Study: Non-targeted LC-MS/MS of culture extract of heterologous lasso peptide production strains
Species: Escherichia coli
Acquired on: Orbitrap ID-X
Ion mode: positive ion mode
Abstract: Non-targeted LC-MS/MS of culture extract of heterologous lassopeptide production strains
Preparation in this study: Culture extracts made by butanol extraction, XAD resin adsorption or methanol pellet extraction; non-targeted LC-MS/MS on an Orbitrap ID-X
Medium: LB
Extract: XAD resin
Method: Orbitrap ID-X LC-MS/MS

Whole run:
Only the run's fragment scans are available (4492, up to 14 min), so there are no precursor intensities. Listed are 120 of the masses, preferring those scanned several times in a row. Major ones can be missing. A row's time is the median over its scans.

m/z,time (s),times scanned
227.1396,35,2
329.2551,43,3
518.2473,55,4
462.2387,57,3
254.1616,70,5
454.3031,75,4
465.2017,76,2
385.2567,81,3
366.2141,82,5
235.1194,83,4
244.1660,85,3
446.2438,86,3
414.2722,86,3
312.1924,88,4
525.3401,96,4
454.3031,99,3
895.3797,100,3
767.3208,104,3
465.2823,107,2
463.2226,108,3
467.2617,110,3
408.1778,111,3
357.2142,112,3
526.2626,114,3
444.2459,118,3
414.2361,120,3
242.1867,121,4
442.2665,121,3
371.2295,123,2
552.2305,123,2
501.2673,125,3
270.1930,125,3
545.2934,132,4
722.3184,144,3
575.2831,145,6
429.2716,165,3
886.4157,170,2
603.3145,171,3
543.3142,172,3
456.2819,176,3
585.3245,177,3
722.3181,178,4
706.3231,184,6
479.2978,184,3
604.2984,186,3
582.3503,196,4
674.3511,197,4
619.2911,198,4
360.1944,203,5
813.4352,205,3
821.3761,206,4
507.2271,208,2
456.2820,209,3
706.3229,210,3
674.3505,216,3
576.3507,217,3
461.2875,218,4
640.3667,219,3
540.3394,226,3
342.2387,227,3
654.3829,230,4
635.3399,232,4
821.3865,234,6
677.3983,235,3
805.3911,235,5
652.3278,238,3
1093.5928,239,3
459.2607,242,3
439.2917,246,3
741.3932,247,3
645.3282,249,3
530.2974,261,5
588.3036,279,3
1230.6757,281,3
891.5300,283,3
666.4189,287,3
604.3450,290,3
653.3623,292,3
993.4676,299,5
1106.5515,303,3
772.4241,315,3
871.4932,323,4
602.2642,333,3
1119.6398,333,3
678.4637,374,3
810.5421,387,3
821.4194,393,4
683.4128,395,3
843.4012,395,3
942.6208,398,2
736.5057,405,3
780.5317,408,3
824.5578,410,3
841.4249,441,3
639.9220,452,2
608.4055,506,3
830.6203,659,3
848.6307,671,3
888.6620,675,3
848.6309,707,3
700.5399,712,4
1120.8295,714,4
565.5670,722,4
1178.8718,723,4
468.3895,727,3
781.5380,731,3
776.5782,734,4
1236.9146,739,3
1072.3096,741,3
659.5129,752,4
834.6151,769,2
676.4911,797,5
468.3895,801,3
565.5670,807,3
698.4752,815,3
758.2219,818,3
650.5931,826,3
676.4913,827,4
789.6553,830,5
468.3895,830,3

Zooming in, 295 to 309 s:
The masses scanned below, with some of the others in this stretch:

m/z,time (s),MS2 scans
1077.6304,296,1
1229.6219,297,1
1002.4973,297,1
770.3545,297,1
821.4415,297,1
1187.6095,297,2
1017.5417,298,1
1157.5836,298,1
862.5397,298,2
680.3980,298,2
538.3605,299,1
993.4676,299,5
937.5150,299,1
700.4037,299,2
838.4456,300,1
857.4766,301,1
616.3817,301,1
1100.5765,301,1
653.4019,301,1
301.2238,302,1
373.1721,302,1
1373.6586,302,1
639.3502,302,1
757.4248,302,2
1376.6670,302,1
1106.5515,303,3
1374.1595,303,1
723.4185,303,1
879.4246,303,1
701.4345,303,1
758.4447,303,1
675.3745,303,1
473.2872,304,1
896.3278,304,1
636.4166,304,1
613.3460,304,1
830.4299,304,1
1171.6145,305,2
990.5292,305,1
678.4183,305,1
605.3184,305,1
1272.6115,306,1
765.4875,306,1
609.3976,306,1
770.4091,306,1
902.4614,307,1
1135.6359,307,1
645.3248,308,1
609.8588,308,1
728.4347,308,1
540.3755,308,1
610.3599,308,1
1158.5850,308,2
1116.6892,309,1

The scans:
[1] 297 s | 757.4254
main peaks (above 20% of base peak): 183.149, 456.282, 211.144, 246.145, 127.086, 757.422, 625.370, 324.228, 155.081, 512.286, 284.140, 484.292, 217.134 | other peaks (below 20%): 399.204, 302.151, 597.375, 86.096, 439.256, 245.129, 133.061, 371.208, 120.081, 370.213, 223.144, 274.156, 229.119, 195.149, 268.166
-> Tentatively CCC(C)C(NC(=O)C1CCCN1C(=O)C(Cc1ccccc1)NC(=O)C1CCCN1C(=O)CN)C(=O)NC(CC(C)C)C(=O)NC(CC(N)=O)C(=O)O or a related isomer (C37H56N8O9, [M+H]+). Estimated probability 0.50. Likely class: Polypeptides.
Assigned peaks: 86.096: C5H12N+ | 120.081: C8H10N+ | 127.086: C6H11N2O+ | 133.061: C4H9N2O3+ | 155.081: C7H11N2O2+ | 183.149: C10H19N2O+ | 195.149: C11H19N2O+ | 211.144: C11H19N2O2+ | 217.134: C13H17N2O+ | 223.144: C12H19N2O2+ | 245.129: C14H17N2O2+ | 268.166: C13H22N3O3+ | 274.156: C15H20N3O2+ | 284.140: C16H18N3O2+ | 302.151: C16H20N3O3+ | 324.228: C17H30N3O3+ | 370.213: C21H28N3O3+ | 371.208: C20H27N4O3+ | 456.282: C21H38N5O6+ | 625.370: C33H49N6O6+ | 757.422: C37H57N8O9+ (precursor)
Candidates for C37H56N8O9 [M+H]+, with the chance of each: 10% CCC(C)C(NC(=O)C1CCCN1C(=O)C(Cc1ccccc1)NC(=O)C1CCCN1C(=O)CN)C(=O)NC(CC(C)C)C(=O)NC(CC(N)=O)C(=O)O | 90% other

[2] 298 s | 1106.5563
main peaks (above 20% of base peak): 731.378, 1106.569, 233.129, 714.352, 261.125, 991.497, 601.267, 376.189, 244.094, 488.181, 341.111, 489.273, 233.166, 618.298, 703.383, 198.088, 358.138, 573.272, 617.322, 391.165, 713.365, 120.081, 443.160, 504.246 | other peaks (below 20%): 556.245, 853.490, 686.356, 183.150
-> Ion C53H76N11O15+, likely [M+H]+ of C53H75N11O15; structure open. A better scan would help confirm this. Estimated probability 0.77.
Assigned peaks: 120.081: C8H10N+ | 183.150: C10H19N2O+ | 198.088: C8H12N3O3+ | 233.166: C14H21N2O+ | 244.094: C10H10N7O+ | 341.111: C14H13N8O3+ | 358.138: C14H16N9O3+

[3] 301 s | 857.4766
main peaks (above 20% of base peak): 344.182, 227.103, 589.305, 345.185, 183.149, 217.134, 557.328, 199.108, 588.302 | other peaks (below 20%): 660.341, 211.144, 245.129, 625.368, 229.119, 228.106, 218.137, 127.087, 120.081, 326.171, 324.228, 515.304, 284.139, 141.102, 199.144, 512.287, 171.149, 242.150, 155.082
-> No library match. No formula scored well. By mass alone: 171.149 C9H19N2O+, 155.082 C7H11N2O2+, 141.102 C7H13N2O+, 127.087 C6H11N2O+, 120.081 C8H10N+.

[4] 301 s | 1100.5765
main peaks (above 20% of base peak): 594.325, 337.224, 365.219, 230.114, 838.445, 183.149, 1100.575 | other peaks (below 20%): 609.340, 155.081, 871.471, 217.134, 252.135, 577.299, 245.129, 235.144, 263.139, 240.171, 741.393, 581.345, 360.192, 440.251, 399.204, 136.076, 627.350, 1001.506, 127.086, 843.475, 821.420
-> Ion formula C55H78N11O13+; adduct and structure open. Estimated probability 0.98. Likely class: Carboxylic acids and derivatives.
Assigned peaks: 136.076: C8H10NO+ | 155.081: C7H11N2O2+ | 183.149: C10H19N2O+ | 217.134: C13H17N2O+ | 230.114: C9H16N3O4+ | 235.144: C13H19N2O2+ | 240.171: C12H22N3O2+ | 245.129: C14H17N2O2+ | 252.135: C12H18N3O3+ | 263.139: C14H19N2O3+ | 337.224: C17H29N4O3+ | 1100.575: C55H78N11O13+ (precursor)

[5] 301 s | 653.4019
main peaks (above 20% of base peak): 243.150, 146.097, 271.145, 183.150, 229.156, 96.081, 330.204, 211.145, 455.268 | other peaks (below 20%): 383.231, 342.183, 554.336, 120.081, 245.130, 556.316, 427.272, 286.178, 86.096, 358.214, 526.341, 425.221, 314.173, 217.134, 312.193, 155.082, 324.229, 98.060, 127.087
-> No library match. No formula scored well. By mass alone: 155.082 C7H11N2O2+, 146.097 C10H12N+, 120.081 C8H10N+, 96.081 C6H10N+, 86.096 C5H12N+.

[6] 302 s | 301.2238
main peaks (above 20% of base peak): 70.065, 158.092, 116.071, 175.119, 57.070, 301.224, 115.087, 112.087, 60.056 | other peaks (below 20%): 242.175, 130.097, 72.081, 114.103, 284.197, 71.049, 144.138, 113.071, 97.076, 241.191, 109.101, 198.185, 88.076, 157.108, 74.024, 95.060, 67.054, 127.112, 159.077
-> Ion C14H29N4O3+, likely [M+H]+ of C14H28N4O3; structure open. Estimated probability 1.00.
Assigned peaks: 57.070: C4H9+ | 70.065: C4H8N+ | 71.049: C4H7O+ | 72.081: C4H10N+ | 97.076: C5H9N2+ | 109.101: C8H13+ | 112.087: C5H10N3+ | 113.071: C5H9N2O+ | 114.103: C5H12N3+ | 115.087: C5H11N2O+ | 116.071: C5H10NO2+ | 130.097: C5H12N3O+ | 144.138: C8H18NO+ | 158.092: C6H12N3O2+ | 175.119: C6H15N4O2+ | 198.185: C12H24NO+ | 241.191: C13H25N2O2+ | 242.175: C13H24NO3+ | 284.197: C14H26N3O3+ | 301.224: C14H29N4O3+ (precursor)
Candidates for C14H28N4O3 [M+H]+, with the chance of each: 12% 5-(diaminomethylideneamino)-2-(octanoylamino)pentanoic acid, CCCCCCCC(=O)NC(CCCNC(=N)N)C(=O)O (in silico) | 88% other

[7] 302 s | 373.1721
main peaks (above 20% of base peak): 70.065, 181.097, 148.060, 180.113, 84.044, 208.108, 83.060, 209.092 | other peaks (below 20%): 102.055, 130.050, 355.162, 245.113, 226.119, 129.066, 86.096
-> Tentatively Gln-Pro-Glu, NC(=O)CCC(N)C(=O)N1CCCC1C(=O)NC(CCC(=O)O)C(=O)O or a related isomer (C15H24N4O7, [M+H]+). Estimated probability 0.50.
Assigned peaks: 70.065: C4H8N+ | 83.060: C4H7N2+ | 84.044: C4H6NO+ | 102.055: C4H8NO2+ | 130.050: C5H8NO3+ | 148.060: C5H10NO4+ | 180.113: C9H14N3O+ | 181.097: C9H13N2O2+ | 208.108: C10H14N3O2+ | 209.092: C10H13N2O3+ | 226.119: C10H16N3O3+ | 245.113: C10H17N2O5+ | 355.162: C15H23N4O6+
Candidates for C15H24N4O7 [M+H]+, with the chance of each: 20% Gln-Pro-Glu, NC(=O)CCC(N)C(=O)N1CCCC1C(=O)NC(CCC(=O)O)C(=O)O | 80% other

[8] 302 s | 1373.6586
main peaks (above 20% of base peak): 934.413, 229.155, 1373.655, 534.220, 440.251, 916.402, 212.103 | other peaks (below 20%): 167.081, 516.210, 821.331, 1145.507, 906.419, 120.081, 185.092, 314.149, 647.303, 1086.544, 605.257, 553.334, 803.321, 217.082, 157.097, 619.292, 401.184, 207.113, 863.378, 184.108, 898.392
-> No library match. No formula scored well. By mass alone: 167.081 C8H11N2O2+, 157.097 C7H13N2O2+, 120.081 C8H10N+.

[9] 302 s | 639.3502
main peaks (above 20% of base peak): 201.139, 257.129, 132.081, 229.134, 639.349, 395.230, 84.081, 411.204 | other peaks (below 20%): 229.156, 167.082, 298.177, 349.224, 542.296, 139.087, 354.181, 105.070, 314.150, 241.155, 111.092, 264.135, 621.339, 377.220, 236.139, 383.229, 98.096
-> Ion C33H47N6O7+, likely [M+H]+ of C33H46N6O7; structure open. Estimated probability 0.97.
Assigned peaks: 84.081: C5H10N+ | 132.081: C9H10N+ | 139.087: C7H11N2O+ | 167.082: C8H11N2O2+ | 201.139: C13H17N2+ | 229.134: C14H17N2O+ | 229.156: C11H21N2O3+ | 257.129: C15H17N2O2+ | 298.177: C14H24N3O4+ | 349.224: C18H29N4O3+ | 395.230: C19H31N4O5+ | 411.204: C22H27N4O4+ | 542.296: C28H40N5O6+ | 639.349: C33H47N6O7+ (precursor)

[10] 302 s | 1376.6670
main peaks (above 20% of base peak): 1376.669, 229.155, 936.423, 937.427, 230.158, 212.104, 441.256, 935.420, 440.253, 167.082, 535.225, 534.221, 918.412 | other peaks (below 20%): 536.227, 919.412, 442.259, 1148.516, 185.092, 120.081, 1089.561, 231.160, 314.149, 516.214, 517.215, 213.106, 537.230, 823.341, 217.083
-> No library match. No formula scored well. By mass alone: 167.082 C8H11N2O2+, 120.081 C8H10N+. Possible markers: 120.081 (phenylalanine immonium).

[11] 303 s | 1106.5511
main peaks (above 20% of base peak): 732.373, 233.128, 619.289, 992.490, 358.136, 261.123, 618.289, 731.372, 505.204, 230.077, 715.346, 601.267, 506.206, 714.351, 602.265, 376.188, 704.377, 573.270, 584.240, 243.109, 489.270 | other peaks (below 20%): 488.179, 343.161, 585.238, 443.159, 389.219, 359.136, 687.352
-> Ion C53H76N11O15+, likely [M+H]+ of C53H75N11O15; structure open. A better scan would help confirm this. Estimated probability 0.78.
Assigned peaks: 230.077: C8H12N3O5+ | 233.128: C13H17N2O2+ | 243.109: C9H15N4O4+ | 261.123: C14H17N2O3+

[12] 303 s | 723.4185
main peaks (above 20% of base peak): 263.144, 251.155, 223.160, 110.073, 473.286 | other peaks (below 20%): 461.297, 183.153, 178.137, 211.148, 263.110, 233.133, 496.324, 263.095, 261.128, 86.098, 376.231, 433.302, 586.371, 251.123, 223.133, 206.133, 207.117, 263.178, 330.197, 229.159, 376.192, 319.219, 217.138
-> Ion C37H55N8O7+, likely [M+H]+ of C37H54N8O7; structure open. Estimated probability 0.90.
Assigned peaks: 211.148: C16H19+ | 233.133: C18H17+ | 251.155: C17H19N2+ | 263.110: C7H15N6O5+ | 263.144: C19H19O+

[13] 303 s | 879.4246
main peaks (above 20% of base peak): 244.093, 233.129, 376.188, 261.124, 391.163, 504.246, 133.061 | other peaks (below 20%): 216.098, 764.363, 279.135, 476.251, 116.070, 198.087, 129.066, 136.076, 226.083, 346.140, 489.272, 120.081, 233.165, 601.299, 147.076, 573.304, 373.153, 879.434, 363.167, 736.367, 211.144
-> Ion C43H59N8O12+, likely [M+H]+ of C43H58N8O12; structure open. Estimated probability 0.95.
Assigned peaks: 116.070: C5H10NO2+ | 120.081: C8H10N+ | 129.066: C5H9N2O2+ | 133.061: C4H9N2O3+ | 136.076: C8H10NO+ | 147.076: C5H11N2O3+ | 198.087: C8H12N3O3+ | 233.129: C13H17N2O2+ | 233.165: C14H21N2O+ | 261.124: C14H17N2O3+ | 373.153: C19H17N8O+ | 391.163: C19H19N8O2+ | 476.251: C23H34N5O6+ | 879.434: C43H59N8O12+ (precursor)

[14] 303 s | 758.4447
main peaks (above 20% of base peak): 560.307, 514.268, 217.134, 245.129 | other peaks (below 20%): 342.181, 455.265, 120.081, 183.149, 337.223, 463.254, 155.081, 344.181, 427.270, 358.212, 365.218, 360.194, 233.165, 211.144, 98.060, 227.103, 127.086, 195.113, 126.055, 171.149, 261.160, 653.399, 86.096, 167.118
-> Ion C38H60N7O9+, likely [M+H]+ of C38H59N7O9; structure open. Estimated probability 0.84.
Assigned peaks: 120.081: C8H10N+ | 155.081: C7H11N2O2+ | 183.149: C10H19N2O+ | 217.134: C13H17N2O+ | 233.165: C14H21N2O+ | 245.129: C14H17N2O2+ | 342.181: C19H24N3O3+ | 344.181: C15H26N3O6+ | 358.212: C20H28N3O3+ | 463.254: C23H35N4O6+ | 560.307: C28H42N5O7+

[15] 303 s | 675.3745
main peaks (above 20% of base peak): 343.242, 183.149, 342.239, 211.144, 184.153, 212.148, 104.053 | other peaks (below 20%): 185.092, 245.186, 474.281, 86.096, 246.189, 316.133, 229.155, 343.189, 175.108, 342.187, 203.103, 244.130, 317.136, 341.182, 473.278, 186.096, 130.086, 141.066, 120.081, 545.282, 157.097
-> Tentative composition C30H55N6O9S+. Estimated probability 0.65.
Assigned peaks: 86.096: C5H12N+ | 104.053: C4H10NS+ | 120.081: C8H10N+ | 130.086: C6H12NO2+ | 141.066: C6H9N2O2+ | 157.097: C7H13N2O2+ | 175.108: C7H15N2O3+ | 183.149: C10H19N2O+ | 185.092: C8H13N2O3+ | 203.103: C8H15N2O4+ | 211.144: C11H19N2O2+ | 229.155: C11H21N2O3+ | 244.130: C10H18N3O4+ | 245.186: C12H25N2O3+ | 246.189: C13H28NOS+ | 342.187: C12H28N3O8+ | 342.239: C17H32N3O4+ | 474.281: C22H40N3O8+

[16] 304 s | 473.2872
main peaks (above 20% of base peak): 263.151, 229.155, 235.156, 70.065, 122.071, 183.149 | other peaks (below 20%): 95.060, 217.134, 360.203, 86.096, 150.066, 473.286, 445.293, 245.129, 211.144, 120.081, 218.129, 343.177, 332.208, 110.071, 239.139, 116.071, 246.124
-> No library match. Ranked ion formulas (unconfirmed): C24H37N6O4+, score 0.09. By mass alone: 122.071 C6H8N3+, 95.060 C5H7N2+, 70.065 C4H8N+. Possible markers: 70.065 (proline immonium).

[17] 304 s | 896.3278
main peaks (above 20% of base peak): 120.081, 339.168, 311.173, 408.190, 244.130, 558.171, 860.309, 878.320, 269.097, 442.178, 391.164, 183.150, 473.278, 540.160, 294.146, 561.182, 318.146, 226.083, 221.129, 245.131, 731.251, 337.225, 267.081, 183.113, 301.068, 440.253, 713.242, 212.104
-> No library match. No formula scored well. By mass alone: 120.081 C8H10N+. Possible markers: 120.081 (phenylalanine immonium).

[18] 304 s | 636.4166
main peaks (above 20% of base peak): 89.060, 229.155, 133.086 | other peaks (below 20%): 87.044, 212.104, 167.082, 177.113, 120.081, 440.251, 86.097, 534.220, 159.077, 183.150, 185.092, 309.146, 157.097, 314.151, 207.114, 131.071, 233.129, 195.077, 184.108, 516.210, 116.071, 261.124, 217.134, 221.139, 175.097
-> Ion C28H62NO14+, likely [M+NH4]+ of C28H58O14; structure open. Estimated probability 0.86. Likely class: Organooxygen compounds. A better scan would help confirm this.
Assigned peaks: 87.044: C4H7O2+ | 89.060: C4H9O2+ | 131.071: C6H11O3+ | 133.086: C6H13O3+ | 177.113: C8H17O4+ | 212.104: C11H16O4+•
Candidates for C28H58O14 [M+NH4]+, with the chance of each: 16% CCOCCOCCOCCOCCOCCOCCOCCOCCOCCOCCOCCOCCOCCO | 11% OCCOCCOCCOCCOCCOCCOCCCCOCCOCCOCCOCCOCCOCCO (in silico) | 73% other

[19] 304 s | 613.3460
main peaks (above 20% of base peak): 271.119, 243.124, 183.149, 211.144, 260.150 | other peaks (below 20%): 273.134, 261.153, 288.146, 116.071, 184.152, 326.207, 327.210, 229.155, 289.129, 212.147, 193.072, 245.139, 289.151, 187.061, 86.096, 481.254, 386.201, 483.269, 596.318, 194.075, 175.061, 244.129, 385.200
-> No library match. No formula scored well. By mass alone: 116.071 C5H10NO2+, 86.096 C5H12N+.

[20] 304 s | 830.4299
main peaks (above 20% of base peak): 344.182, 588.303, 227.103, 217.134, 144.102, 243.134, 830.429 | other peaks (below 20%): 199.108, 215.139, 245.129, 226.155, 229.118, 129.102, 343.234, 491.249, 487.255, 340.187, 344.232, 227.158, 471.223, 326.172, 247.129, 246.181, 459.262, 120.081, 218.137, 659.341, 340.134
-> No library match. No formula scored well. By mass alone: 144.102 C7H14NO2+, 129.102 C6H13N2O+.

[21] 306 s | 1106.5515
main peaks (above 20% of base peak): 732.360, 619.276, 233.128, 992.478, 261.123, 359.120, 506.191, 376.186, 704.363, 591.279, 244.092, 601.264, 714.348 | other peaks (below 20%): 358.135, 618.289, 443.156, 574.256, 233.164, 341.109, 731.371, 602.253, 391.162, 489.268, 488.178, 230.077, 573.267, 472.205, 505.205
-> Ion C53H76N11O15+, likely [M+H]+ of C53H75N11O15; structure open. A better scan would help confirm this. Estimated probability 0.78.
Assigned peaks: 230.077: C8H12N3O5+ | 233.128: C13H17N2O2+ | 233.164: C14H21N2O+ | 244.092: C9H14N3O5+ | 261.123: C14H17N2O3+ | 376.186: C19H26N3O5+

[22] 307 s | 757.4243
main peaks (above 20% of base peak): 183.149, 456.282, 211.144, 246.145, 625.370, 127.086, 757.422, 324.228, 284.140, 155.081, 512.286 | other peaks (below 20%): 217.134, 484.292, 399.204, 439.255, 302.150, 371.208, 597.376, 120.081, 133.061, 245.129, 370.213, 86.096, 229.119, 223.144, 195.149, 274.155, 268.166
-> Tentatively CCC(C)C(NC(=O)C1CCCN1C(=O)C(Cc1ccccc1)NC(=O)C1CCCN1C(=O)CN)C(=O)NC(CC(C)C)C(=O)NC(CC(N)=O)C(=O)O or a related isomer (C37H56N8O9, [M+H]+). Estimated probability 0.50.
Assigned peaks: 86.096: C5H12N+ | 120.081: C8H10N+ | 127.086: C6H11N2O+ | 133.061: C4H9N2O3+ | 155.081: C7H11N2O2+ | 183.149: C10H19N2O+ | 195.149: C11H19N2O+ | 211.144: C11H19N2O2+ | 217.134: C13H17N2O+ | 223.144: C12H19N2O2+ | 229.119: C10H17N2O4+ | 245.129: C14H17N2O2+ | 246.145: C10H20N3O4+ | 268.166: C13H22N3O3+ | 274.155: C15H20N3O2+ | 284.140: C16H18N3O2+ | 302.150: C16H20N3O3+ | 324.228: C17H30N3O3+ | 370.213: C21H28N3O3+ | 371.208: C20H27N4O3+ | 456.282: C21H38N5O6+ | 625.370: C33H49N6O6+ | 757.422: C37H57N8O9+ (precursor)
Candidates for C37H56N8O9 [M+H]+, with the chance of each: 10% CCC(C)C(NC(=O)C1CCCN1C(=O)C(Cc1ccccc1)NC(=O)C1CCCN1C(=O)CN)C(=O)NC(CC(C)C)C(=O)NC(CC(N)=O)C(=O)O | 90% other

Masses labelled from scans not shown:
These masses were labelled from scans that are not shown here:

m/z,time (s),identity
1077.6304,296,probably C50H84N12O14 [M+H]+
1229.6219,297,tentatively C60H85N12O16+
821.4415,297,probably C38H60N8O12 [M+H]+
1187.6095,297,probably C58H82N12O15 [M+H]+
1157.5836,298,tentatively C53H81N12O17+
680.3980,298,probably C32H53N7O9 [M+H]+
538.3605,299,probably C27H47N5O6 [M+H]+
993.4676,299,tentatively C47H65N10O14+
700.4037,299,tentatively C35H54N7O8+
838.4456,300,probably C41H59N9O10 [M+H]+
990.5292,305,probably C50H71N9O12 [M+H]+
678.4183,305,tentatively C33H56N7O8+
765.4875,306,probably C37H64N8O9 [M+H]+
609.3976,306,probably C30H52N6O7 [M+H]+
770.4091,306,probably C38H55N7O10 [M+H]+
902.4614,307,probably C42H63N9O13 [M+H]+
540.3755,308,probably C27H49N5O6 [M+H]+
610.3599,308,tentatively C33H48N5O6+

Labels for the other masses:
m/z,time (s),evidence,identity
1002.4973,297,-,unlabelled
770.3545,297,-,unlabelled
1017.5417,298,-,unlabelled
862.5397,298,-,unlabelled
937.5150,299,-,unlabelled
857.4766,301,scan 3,unlabelled
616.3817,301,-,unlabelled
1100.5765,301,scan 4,C55H78N11O13+
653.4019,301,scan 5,unlabelled
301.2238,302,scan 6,probably C14H28N4O3 [M+H]+
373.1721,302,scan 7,"tentatively Gln-Pro-Glu or an isomer, C15H24N4O7 [M+H]+"
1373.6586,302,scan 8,unlabelled
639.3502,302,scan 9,probably C33H46N6O7 [M+H]+
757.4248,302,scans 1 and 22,"tentatively CCC(C)C(NC(=O)C1CCCN1C(=O)C(Cc1ccccc1)NC(=O)C1CCCN1C(=O)CN)C(=O)NC(CC(C)C)C(=O)NC(CC(N)=O)C(=O)O or an isomer, C37H56N8O9 [M+H]+"
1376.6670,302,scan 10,unlabelled
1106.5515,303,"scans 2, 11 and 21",probably C53H75N11O15 [M+H]+
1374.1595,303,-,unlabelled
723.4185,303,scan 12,probably C37H54N8O7 [M+H]+
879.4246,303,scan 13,probably C43H58N8O12 [M+H]+
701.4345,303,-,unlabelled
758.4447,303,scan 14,probably C38H59N7O9 [M+H]+
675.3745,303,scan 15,tentatively C30H55N6O9S+
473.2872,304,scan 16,unlabelled
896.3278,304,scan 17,unlabelled
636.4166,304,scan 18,probably C28H58O14 [M+NH4]+
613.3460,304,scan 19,unlabelled
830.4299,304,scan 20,unlabelled
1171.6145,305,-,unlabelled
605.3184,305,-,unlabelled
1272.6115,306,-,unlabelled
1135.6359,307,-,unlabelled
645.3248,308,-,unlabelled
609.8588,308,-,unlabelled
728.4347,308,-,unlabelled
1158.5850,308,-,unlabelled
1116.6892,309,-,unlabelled